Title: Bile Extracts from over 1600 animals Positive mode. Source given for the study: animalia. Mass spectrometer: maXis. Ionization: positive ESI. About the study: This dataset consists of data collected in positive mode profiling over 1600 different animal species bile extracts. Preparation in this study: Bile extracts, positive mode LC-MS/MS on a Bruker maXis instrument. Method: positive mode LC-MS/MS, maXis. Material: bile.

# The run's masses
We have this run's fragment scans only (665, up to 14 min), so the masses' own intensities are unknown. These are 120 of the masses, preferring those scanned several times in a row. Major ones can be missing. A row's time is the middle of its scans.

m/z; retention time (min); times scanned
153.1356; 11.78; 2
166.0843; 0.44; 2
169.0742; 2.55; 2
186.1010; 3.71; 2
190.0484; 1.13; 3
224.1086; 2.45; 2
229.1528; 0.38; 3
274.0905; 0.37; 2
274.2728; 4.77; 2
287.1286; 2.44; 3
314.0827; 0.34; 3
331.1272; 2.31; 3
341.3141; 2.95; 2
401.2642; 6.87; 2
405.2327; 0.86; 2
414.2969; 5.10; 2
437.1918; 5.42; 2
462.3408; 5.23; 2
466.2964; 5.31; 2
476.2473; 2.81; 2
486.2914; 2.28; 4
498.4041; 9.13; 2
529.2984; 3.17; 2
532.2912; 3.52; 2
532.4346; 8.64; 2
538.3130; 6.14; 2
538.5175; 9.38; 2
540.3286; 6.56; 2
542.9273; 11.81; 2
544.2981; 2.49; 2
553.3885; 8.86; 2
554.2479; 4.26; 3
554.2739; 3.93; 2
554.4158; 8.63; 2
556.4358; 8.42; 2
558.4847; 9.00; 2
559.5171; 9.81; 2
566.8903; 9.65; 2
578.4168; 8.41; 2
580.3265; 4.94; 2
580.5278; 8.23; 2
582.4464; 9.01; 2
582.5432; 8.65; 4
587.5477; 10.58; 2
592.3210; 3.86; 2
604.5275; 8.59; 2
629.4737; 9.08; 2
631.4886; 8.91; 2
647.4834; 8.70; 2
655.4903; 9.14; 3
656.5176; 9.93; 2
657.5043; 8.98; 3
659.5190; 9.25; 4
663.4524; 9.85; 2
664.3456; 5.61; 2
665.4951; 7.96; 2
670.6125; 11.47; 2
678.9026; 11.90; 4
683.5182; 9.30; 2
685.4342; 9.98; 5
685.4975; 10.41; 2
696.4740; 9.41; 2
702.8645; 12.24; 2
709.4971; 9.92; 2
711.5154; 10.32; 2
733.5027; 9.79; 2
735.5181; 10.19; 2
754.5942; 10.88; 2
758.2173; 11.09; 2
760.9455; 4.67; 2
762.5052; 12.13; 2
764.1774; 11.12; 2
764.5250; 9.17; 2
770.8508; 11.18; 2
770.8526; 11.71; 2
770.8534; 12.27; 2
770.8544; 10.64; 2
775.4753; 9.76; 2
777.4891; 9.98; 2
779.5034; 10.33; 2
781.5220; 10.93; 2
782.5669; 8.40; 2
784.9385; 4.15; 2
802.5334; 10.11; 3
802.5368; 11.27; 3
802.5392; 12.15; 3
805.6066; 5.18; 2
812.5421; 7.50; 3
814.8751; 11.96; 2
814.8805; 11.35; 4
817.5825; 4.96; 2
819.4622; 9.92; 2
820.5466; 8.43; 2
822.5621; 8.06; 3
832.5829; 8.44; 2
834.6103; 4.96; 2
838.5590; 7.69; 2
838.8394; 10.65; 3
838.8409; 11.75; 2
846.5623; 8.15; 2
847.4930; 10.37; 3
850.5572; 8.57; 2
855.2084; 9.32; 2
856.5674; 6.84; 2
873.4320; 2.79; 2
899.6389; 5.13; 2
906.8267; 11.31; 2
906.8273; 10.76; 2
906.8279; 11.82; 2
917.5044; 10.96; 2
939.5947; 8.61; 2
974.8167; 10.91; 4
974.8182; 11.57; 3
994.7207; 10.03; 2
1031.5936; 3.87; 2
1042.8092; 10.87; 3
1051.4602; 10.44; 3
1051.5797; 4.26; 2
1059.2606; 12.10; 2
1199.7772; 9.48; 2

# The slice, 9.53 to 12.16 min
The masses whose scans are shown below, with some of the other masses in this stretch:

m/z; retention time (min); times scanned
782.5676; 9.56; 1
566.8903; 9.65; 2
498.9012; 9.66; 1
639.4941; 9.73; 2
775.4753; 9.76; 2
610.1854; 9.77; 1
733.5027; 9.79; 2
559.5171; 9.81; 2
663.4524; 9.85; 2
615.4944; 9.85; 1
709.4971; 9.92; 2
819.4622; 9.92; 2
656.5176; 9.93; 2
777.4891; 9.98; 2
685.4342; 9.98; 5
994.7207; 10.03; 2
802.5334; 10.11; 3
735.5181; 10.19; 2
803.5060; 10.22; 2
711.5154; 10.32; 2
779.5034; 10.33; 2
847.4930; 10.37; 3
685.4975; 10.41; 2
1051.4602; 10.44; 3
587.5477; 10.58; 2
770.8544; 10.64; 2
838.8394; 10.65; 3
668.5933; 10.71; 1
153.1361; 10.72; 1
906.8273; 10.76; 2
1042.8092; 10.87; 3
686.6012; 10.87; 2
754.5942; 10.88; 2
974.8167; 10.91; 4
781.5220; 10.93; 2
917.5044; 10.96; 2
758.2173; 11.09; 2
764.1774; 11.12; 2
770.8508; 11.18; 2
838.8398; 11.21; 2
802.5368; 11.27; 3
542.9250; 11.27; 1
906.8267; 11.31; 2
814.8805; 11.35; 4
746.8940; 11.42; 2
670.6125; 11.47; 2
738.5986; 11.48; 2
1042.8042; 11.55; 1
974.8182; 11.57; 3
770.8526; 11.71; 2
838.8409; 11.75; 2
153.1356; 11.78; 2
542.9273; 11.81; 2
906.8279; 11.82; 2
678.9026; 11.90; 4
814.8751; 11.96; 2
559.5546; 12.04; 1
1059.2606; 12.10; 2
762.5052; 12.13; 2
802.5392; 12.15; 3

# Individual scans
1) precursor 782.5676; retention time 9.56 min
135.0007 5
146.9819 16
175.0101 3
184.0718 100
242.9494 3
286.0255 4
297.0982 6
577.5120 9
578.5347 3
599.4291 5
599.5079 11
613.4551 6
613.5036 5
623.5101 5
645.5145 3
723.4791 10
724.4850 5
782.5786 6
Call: Tentatively the lipid PC 36:4 (C44H80NO8P, [M+H]+).
Fragment ions:
  724.4850 C40H71NO8P+ (C4H10 lost)
  613.4551 C35H66O6P+
  599.5079 C39H67O4+

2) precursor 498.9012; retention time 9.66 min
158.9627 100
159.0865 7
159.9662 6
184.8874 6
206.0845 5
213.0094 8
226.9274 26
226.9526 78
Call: Reads as salt cluster ion.

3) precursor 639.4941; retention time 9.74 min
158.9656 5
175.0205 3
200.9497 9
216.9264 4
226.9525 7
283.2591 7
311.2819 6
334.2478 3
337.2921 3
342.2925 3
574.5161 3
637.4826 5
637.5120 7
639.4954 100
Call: Best ion formula, uncertain: C41H67O5+. This scan alone may not settle the call.

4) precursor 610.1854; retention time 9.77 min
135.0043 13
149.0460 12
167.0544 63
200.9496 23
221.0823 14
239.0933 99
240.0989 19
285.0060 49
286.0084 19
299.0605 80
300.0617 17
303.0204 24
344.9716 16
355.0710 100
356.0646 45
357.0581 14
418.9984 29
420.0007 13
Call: Reads as siloxane background ion.

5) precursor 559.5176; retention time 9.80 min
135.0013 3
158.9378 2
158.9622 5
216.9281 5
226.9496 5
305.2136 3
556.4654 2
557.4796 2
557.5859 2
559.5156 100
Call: Reads as inorganic or metal-containing ion. This scan alone may not settle the call.

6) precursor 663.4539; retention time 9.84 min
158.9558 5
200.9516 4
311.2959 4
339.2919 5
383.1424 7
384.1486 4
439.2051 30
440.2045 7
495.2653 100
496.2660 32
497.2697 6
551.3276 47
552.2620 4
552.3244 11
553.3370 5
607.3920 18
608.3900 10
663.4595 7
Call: Putatively Tris(2,4-di-tert-butylphenyl)phosphate (C42H63O4P, [M+H]+): O=P(Oc1ccc(C(C)(C)C)cc1C(C)(C)C)(Oc1ccc(C(C)(C)C)cc1C(C)(C)C)Oc1ccc(C(C)(C)C)cc1C(C)(C)C.
Fragment ions:
  663.4595 C42H64O4P+ precursor
  607.3920 C38H56O4P+ (C4H8 lost)
  553.3370 C34H50O4P+
  551.3276 C34H48O4P+
  495.2653 C30H40O4P+
  439.2051 C26H32O4P+
  383.1424 C22H24O4P+

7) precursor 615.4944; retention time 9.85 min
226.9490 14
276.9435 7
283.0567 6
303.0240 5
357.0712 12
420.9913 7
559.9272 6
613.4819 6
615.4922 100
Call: Best ion formula, uncertain: C39H67O5+. This scan alone may not settle the call.

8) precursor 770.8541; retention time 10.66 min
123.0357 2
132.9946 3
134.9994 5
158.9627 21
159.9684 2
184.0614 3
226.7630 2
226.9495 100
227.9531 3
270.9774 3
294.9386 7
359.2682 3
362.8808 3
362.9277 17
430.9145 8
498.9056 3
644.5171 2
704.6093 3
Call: Reads as salt cluster ion. This scan alone may not settle the call.

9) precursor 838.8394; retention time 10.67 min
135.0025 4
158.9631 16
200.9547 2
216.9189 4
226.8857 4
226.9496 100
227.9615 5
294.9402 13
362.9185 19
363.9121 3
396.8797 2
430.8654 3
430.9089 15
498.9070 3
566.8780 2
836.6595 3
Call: Reads as salt cluster ion.

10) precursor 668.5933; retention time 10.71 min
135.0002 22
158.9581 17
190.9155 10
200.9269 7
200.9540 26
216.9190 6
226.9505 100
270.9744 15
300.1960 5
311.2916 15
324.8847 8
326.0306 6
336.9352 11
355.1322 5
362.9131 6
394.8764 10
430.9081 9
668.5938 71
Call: Best ion formula, uncertain: C44H78NO3+. This scan alone may not settle the call. Much of the strong signal is not assigned to this ion.

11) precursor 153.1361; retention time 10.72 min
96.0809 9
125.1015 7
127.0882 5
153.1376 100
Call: Composition C9H17N2+; not identified further.

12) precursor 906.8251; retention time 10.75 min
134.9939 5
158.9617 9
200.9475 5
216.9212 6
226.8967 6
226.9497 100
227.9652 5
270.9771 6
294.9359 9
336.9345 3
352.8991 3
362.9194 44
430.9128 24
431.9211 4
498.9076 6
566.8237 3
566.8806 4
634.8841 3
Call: Reads as salt cluster ion.

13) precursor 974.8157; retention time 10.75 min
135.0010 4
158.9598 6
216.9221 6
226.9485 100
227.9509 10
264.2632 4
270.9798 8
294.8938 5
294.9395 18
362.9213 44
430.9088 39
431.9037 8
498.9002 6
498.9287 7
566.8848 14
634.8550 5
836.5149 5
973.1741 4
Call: Best ion formula, uncertain: C63H108NO6+. This scan alone may not settle the call. Much of the strong signal is not assigned to this ion.

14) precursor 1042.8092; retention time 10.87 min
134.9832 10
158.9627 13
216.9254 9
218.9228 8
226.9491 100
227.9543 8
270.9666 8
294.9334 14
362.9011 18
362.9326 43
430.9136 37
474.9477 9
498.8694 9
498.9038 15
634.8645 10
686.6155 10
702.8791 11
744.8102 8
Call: Best ion formula, uncertain: C64H109NNaO8+. Another ion of the same compound would help confirm this. Much of the strong signal is not assigned to this ion.

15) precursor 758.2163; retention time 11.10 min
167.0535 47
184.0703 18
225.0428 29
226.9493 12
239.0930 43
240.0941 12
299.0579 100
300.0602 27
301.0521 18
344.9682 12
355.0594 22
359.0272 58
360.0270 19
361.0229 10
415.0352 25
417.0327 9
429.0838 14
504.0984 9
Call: Reads as siloxane background ion.

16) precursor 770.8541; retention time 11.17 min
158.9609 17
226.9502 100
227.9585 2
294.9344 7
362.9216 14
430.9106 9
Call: Reads as salt cluster ion. This scan alone may not settle the call.

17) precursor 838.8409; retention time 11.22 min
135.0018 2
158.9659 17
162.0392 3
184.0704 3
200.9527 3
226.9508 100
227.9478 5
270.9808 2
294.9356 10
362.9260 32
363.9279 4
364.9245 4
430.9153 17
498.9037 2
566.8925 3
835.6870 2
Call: Reads as salt cluster ion.

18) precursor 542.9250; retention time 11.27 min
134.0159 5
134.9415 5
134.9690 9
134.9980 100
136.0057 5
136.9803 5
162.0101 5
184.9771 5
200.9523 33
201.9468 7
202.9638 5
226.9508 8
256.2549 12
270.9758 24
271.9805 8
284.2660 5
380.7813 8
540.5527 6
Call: Reads as inorganic or metal-containing ion. This scan alone may not settle the call.

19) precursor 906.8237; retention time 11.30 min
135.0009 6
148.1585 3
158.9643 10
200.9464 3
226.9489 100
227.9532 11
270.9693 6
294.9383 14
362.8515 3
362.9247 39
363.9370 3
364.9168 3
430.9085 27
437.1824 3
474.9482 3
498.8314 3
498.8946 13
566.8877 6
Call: Reads as salt cluster ion.

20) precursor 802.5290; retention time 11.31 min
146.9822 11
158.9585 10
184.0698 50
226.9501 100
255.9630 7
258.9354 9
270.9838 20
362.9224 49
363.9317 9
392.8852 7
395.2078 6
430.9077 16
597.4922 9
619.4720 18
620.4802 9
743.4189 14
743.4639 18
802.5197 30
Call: Best ion formula, uncertain: C46H77NO8P+. This scan alone may not settle the call. Much of the strong signal is not assigned to this ion.

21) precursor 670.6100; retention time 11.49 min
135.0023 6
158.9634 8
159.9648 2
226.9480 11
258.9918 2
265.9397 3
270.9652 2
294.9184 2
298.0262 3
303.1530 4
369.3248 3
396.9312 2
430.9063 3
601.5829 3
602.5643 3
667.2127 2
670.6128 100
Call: Reads as inorganic or metal-containing ion. This scan alone may not settle the call.

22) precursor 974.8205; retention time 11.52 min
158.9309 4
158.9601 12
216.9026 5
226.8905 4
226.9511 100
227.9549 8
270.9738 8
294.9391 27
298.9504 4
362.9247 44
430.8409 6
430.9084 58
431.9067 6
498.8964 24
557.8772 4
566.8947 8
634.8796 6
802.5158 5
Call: Probably not a sample metabolite as such: salt cluster ion, C14H14O28Na15+.

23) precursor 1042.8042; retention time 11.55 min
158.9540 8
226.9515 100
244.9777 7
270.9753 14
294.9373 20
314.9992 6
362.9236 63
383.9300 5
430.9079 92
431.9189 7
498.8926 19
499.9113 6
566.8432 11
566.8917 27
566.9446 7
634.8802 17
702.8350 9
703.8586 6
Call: Reads as salt cluster ion.

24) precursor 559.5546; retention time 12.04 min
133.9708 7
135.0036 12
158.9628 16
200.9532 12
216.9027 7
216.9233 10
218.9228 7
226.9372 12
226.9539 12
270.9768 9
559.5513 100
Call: Reads as inorganic or metal-containing ion.

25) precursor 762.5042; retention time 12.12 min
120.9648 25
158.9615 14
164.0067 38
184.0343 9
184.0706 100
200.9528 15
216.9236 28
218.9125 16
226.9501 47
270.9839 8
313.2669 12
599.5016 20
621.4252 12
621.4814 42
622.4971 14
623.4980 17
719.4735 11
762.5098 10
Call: Composition C41H74NNaO8P+; not identified further. Likely class: Glycerophospholipids. Another ion of the same compound would help confirm this.
Fragment ions:
  762.5098 C41H74NNaO8P+ precursor
  621.4814 C39H66NaO4+
  164.0067 C2H8NNaO4P+

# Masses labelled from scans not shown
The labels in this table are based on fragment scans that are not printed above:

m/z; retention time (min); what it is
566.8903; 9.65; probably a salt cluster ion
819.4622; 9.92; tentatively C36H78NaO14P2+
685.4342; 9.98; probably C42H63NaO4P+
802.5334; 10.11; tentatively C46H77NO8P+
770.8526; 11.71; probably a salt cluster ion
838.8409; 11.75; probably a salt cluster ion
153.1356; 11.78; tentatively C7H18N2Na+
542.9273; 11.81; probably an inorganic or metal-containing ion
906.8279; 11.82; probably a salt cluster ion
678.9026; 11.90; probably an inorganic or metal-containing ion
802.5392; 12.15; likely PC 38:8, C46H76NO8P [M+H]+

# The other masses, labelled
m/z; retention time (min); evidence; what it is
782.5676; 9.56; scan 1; tentatively PC 36:4, C44H80NO8P [M+H]+
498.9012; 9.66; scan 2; probably a salt cluster ion
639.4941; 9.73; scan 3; tentatively C41H67O5+
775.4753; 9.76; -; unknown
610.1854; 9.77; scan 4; probably a siloxane background ion
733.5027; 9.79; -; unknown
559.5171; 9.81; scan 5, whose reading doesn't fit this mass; unknown
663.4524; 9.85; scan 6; putatively Tris(2,4-di-tert-butylphenyl)phosphate, C42H63O4P [M+H]+, usually a lab contaminant
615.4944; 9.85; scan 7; tentatively C39H67O5+
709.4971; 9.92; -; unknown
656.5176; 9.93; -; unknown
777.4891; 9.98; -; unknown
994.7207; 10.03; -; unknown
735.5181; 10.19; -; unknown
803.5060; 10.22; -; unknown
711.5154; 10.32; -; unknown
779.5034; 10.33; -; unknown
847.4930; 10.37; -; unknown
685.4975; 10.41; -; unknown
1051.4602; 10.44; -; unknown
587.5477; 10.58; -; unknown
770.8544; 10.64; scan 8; probably a salt cluster ion
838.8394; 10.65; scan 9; probably a salt cluster ion
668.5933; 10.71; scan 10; tentatively C44H78NO3+ (the spectrum may be mixed)
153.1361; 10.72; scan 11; probably C9H17N2+
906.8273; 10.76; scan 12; probably a salt cluster ion
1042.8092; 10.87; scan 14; tentatively C64H109NNaO8+ (the spectrum may be mixed)
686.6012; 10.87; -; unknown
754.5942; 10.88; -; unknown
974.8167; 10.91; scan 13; tentatively C63H108NO6+ (the spectrum may be mixed)
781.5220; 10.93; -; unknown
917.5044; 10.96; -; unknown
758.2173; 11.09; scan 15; probably a siloxane background ion
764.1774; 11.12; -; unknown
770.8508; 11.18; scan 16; probably a salt cluster ion
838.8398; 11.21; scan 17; probably a salt cluster ion
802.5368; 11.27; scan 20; tentatively C46H77NO8P+ (the spectrum may be mixed)
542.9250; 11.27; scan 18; probably an inorganic or metal-containing ion
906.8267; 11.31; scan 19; probably a salt cluster ion
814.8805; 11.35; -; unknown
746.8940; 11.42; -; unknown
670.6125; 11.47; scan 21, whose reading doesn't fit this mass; unknown
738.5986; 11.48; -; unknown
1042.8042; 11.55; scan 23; probably a salt cluster ion
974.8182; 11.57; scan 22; probably a salt cluster ion
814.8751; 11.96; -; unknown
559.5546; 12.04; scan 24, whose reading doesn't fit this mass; unknown
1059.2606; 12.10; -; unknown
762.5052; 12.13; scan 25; probably C41H74NNaO8P+